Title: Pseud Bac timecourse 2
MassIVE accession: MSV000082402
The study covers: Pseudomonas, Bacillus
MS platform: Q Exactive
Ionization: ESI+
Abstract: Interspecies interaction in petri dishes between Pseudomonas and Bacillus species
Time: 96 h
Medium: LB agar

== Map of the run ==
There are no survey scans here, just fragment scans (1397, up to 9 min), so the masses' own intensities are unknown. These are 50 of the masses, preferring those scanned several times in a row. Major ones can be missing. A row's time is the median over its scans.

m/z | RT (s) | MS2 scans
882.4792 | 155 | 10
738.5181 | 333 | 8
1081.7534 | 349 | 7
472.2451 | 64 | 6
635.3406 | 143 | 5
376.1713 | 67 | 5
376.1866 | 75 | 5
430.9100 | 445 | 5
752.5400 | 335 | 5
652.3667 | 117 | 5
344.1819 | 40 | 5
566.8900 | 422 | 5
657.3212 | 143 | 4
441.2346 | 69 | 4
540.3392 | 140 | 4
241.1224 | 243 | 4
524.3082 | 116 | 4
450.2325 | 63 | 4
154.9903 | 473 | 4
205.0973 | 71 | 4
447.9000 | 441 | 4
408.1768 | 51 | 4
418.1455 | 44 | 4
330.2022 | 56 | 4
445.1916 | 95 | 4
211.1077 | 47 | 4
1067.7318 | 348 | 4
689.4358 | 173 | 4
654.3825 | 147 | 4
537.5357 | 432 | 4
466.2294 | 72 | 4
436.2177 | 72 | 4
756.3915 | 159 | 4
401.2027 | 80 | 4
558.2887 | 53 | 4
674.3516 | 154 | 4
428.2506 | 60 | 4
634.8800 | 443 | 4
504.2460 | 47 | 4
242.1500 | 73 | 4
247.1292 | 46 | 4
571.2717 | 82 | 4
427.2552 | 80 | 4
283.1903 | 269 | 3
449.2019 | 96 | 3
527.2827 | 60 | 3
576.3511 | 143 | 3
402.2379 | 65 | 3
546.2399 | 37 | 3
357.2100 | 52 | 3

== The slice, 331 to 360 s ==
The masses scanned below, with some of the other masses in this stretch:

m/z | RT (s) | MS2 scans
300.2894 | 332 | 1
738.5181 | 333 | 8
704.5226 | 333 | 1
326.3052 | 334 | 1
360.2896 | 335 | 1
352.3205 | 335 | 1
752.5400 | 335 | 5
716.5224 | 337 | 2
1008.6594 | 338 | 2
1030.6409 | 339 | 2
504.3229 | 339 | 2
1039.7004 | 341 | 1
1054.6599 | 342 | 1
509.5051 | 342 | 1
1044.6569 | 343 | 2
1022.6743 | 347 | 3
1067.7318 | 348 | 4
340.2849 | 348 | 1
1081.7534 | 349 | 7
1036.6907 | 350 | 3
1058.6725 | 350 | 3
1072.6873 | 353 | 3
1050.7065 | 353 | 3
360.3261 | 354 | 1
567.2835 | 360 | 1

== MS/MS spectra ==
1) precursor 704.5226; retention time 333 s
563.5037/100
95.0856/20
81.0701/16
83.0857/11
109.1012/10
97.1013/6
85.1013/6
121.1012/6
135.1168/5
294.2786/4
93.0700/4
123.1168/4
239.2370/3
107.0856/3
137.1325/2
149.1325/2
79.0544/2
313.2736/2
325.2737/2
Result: phosphatidylethanolamine; PE 33:1; C38H74NO8P; [M+H]+.
Peak assignments:
81.0701 = C6H9+
83.0857 = C6H11+
85.1013 = C6H13+
93.0700 = C7H9+
95.0856 = C7H11+
97.1013 = C7H13+
109.1012 = C8H13+
121.1012 = C9H13+
135.1168 = C10H15+
294.2786 = C19H36NO+
563.5037 = C36H67O4+

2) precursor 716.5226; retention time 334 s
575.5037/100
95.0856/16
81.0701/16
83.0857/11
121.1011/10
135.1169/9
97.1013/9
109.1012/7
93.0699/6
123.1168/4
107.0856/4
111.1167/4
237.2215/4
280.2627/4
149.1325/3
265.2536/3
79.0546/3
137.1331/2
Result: Level 3: PE 34:2 | C39H74NO8P | [M+H]+.
Peak assignments:
81.0701 = C6H9+
83.0857 = C6H11+
93.0699 = C7H9+
95.0856 = C7H11+
97.1013 = C7H13+
109.1012 = C8H13+
121.1011 = C9H13+
123.1168 = C9H15+
135.1169 = C10H15+
575.5037 = C37H67O4+

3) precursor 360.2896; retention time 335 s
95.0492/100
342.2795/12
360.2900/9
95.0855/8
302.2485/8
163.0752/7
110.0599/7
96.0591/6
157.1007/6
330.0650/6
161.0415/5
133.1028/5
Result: Composition C23H38NO2+; not identified further. (p = 0.97).
Peak assignments:
95.0492 = C6H7O+
95.0855 = C7H11+
110.0599 = C6H8NO+
157.1007 = C12H13+
163.0752 = C10H11O2+
302.2485 = C20H32NO+ (loss of C3H6O)
342.2795 = C23H36NO+ (loss of H2O)
360.2900 = precursor

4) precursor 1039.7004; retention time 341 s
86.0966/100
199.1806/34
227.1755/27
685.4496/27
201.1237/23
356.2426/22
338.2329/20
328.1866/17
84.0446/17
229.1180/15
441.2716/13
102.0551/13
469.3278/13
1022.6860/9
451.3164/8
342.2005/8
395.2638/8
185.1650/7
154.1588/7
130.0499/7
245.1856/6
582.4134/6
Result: [M+NH4]+ of C52H91N7O13: Surfactin B, CC(C)CCCCCCCCC1CC(=O)NC(CCC(=O)O)C(=O)NC(CC(C)C)C(=O)NC(CC(C)C)C(=O)NC(C(C)C)C(=O)NC(CC(=O)O)C(=O)NC(CC(C)C)C(=O)NC(CC(C)C)C(=O)O1, or an isomer much like it. (p = 0.98).
Possible structures for C52H91N7O13 [M+NH4]+ (probability):
Surfactin B, CC(C)CCCCCCCCC1CC(=O)NC(CCC(=O)O)C(=O)NC(CC(C)C)C(=O)NC(CC(C)C)C(=O)NC(C(C)C)C(=O)NC(CC(=O)O)C(=O)NC(CC(C)C)C(=O)NC(CC(C)C)C(=O)O1 (0.17)
Surfactin, CCCCCCCCCCCC1CC(=O)NC(CCC(=O)O)C(=O)NC(CC(C)C)C(=O)NC(CC(C)C)C(=O)NC(C(C)C)C(=O)NC(CC(=O)O)C(=O)NC(CC(C)C)C(=O)NC(CC(C)C)C(=O)O1 (0.09)
CCC(C)C1NC(=O)C(CC(C)C)NC(=O)C(CC(=O)O)NC(=O)C(C(C)C)NC(=O)C(CC(C)C)NC(=O)C(CC(C)C)NC(=O)C(CCC(=O)O)NC(=O)CC(CCCCCCCCC(C)C)OC1=O (0.06)
CCC(C)CCCCCCCC1CC(=O)NC(CCC(=O)O)C(=O)NC(CC(C)C)C(=O)NC(CC(C)C)C(=O)NC(C(C)C)C(=O)NC(CC(=O)O)C(=O)NC(CC(C)C)C(=O)NC(CC(C)C)C(=O)O1 (0.04)
other (0.64)
Peak assignments:
84.0446 = C4H6NO+
86.0966 = C5H12N+
102.0551 = C4H8NO2+
130.0499 = C5H8NO3+
154.1588 = C10H20N+
185.1650 = C10H21N2O+
199.1806 = C11H23N2O+
201.1237 = C9H17N2O3+
227.1755 = C12H23N2O2+
229.1180 = C10H17N2O4+
245.1856 = C12H25N2O3+
328.1866 = C15H26N3O5+
356.2426 = C19H34NO5+
395.2638 = C19H39O8+
451.3164 = C25H43N2O5+

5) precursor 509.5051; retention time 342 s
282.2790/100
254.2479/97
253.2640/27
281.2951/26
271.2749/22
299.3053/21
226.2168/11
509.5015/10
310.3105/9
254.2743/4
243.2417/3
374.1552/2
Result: C32H65N2O2+; most likely C32H64N2O2 as [M+H]+. No structure assigned. (p = 0.93). Likely class: Fatty Acyls.
Possible structures for C32H64N2O2 [M+H]+ (probability):
N-[2-(tetradecanoylamino)ethyl]hexadecanamide, CCCCCCCCCCCCCCCC(=O)NCCNC(=O)CCCCCCCCCCCCC (0.50)
other (0.50)
Peak assignments:
226.2168 = C14H28NO+
253.2640 = C16H33N2+
254.2479 = C16H32NO+
271.2749 = C16H35N2O+
281.2951 = C18H37N2+
282.2790 = C18H36NO+
299.3053 = C18H39N2O+
310.3105 = C20H40NO+
509.5015 = precursor

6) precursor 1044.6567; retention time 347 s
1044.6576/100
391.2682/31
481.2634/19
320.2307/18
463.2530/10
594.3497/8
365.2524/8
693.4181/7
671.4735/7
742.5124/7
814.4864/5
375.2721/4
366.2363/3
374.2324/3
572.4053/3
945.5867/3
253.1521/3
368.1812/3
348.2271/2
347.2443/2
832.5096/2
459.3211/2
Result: Elutes with scan 4, and together they fit one molecule, C52H91N7O13, as [M+NH4]+ there and [M+Na]+ here. So this ion is probably C52H91N7NaO13+.
Peak assignments:
253.1521 = C11H22N2NaO3+
945.5867 = C47H82N6NaO12+ (loss of C5H9NO)
1044.6576 = precursor

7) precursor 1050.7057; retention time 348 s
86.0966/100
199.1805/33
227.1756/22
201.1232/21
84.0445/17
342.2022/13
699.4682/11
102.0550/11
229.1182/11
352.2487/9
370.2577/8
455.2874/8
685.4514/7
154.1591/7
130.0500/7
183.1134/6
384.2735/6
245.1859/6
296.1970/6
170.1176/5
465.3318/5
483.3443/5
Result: C54H96N7O13+; most likely C54H95N7O13 as [M+H]+. No structure assigned. (p = 0.97). Likely class: Peptidomimetics.
Possible structures for C54H95N7O13 [M+H]+ (probability):
CC(C)CCCCCCCCCC1CC(=O)NC(CCC(=O)O)C(=O)NC(CC(C)C)C(=O)NC(CC(C)C)C(=O)NC(CC(C)C)C(=O)NC(CC(=O)O)C(=O)NC(CC(C)C)C(=O)NC(CC(C)C)C(=O)O1 (in silico) (0.19)
[Ile4,7]Surfactin, CCCCCCCCCCCCC1CC(=O)NC(CCC(=O)O)C(=O)NC(CC(C)C)C(=O)NC(CC(C)C)C(=O)NC(C(C)CC)C(=O)NC(CC(=O)O)C(=O)NC(CC(C)C)C(=O)NC(C(C)CC)C(=O)O1 (0.03)
other (0.78)
Peak assignments:
84.0445 = C4H6NO+
86.0966 = C5H12N+
102.0550 = C4H8NO2+
130.0500 = C5H8NO3+
154.1591 = C10H20N+
170.1176 = C9H16NO2+
183.1134 = C9H15N2O2+
199.1805 = C11H23N2O+
201.1232 = C9H17N2O3+
227.1756 = C12H23N2O2+
229.1182 = C10H17N2O4+
245.1859 = C12H25N2O3+
296.1970 = C15H26N3O3+
342.2022 = C16H28N3O5+
455.2874 = C22H39N4O6+
465.3318 = C26H45N2O5+

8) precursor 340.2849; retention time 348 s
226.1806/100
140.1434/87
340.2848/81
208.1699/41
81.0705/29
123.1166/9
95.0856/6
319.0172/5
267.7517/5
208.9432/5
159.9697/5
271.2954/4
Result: Composition C20H38NO3+; not identified further. (p = 1.00).
Peak assignments:
81.0705 = C6H9+
95.0856 = C7H11+
123.1166 = C9H15+
140.1434 = C9H18N+
208.1699 = C13H22NO+
226.1806 = C13H24NO2+
340.2848 = precursor

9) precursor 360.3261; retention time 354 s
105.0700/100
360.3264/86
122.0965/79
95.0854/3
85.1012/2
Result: C24H42NO+; most likely C24H41NO as [M+H]+. No structure assigned. (p = 1.00). Likely class: Fatty Acyls.
Peak assignments:
105.0700 = C8H9+
122.0965 = C8H12N+
360.3264 = precursor

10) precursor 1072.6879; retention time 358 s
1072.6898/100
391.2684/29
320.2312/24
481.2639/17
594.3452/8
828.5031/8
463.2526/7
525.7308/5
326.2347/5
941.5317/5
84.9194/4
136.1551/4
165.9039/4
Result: Appears at about the same time as scan 7, and together they fit one molecule, C54H95N7O13, as [M+H]+ there and [M+Na]+ here. [M+Na]+ of C54H95N7O13; probably Surfactin D, CC(C)CCCCCCCCCCC1CC(=O)NC(CCC(=O)O)C(=O)NC(CC(C)C)C(=O)NC(CC(C)C)C(=O)NC(C(C)C)C(=O)NC(CC(=O)O)C(=O)NC(CC(C)C)C(=O)NC(CC(C)C)C(=O)O1 or a near isomer. (p = 0.89). Likely class: Peptidomimetics.
Possible structures for C54H95N7O13 [M+Na]+ (probability):
Surfactin D, CC(C)CCCCCCCCCCC1CC(=O)NC(CCC(=O)O)C(=O)NC(CC(C)C)C(=O)NC(CC(C)C)C(=O)NC(C(C)C)C(=O)NC(CC(=O)O)C(=O)NC(CC(C)C)C(=O)NC(CC(C)C)C(=O)O1 (0.08)
CCCC1NC(=O)C(CCC(=O)O)NC(=O)CC(CCCCCCCCCCCC(C)C)OC(=O)C(C(C)C)NC(=O)C(CC(C)C)NC(=O)C(CC(=O)O)NC(=O)C(CC(C)C)NC(=O)C(CC(C)C)NC1=O (0.04)
other (0.88)
Peak assignments:
320.2312 = C16H31N3NaO2+
326.2347 = C19H28N5+
1072.6898 = precursor

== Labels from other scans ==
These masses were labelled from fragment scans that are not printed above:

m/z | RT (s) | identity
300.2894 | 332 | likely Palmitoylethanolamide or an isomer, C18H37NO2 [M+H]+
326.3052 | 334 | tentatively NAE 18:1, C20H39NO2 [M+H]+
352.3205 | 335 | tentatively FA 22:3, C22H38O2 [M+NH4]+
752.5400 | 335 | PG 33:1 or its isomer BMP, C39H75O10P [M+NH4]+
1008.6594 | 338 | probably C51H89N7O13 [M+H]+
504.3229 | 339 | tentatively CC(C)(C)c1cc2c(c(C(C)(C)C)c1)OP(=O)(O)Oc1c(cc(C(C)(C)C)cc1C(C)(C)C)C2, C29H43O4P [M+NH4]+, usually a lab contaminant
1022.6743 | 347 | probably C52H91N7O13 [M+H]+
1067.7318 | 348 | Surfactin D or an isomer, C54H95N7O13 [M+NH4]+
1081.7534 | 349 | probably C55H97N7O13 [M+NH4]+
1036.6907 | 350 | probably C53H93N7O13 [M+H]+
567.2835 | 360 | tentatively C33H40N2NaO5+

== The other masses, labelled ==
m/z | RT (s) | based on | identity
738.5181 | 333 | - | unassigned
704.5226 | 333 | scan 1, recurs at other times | PE 33:1, C38H74NO8P [M+H]+ (perhaps background, or a peak's tail)
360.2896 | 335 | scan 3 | C23H38NO2+
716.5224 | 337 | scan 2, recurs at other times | PE 34:2, C39H74NO8P [M+H]+ (perhaps background, or a peak's tail)
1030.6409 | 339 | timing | probably [M+Na]+ of the molecule that gives 1008.6594 (C51H89N7O13)
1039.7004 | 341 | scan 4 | Surfactin B or an isomer, C52H91N7O13 [M+NH4]+
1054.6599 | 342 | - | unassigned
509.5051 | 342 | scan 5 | probably C32H64N2O2 [M+H]+
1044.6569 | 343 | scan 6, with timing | probably [M+Na]+ of the molecule that gives 1039.7004 (Surfactin B or an isomer)
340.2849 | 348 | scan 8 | C20H38NO3+
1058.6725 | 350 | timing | probably [M+Na]+ of the molecule that gives 1036.6907 (C53H93N7O13)
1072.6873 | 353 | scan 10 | likely Surfactin D or an isomer, C54H95N7O13 [M+Na]+
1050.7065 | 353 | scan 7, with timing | probably [M+H]+ of the molecule that gives 1072.6873 (likely Surfactin D or an isomer)
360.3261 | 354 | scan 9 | probably C24H41NO [M+H]+

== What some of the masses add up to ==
- At 338 s, 2 masses probably come from one molecule, C51H89N7O13: 1008.6594 [M+H]+ and 1030.6409 [M+Na]+.
- At 341 s, 2 masses probably come from one molecule, Surfactin B or an isomer (C52H91N7O13): 1039.7004 [M+NH4]+ and 1044.6569 [M+Na]+.
- At 350 s, 2 masses probably come from one molecule, C53H93N7O13: 1036.6907 [M+H]+ and 1058.6725 [M+Na]+.
- At 353 s, 2 masses probably come from one molecule, likely Surfactin D or an isomer (C54H95N7O13): 1072.6873 [M+Na]+ and 1050.7065 [M+H]+.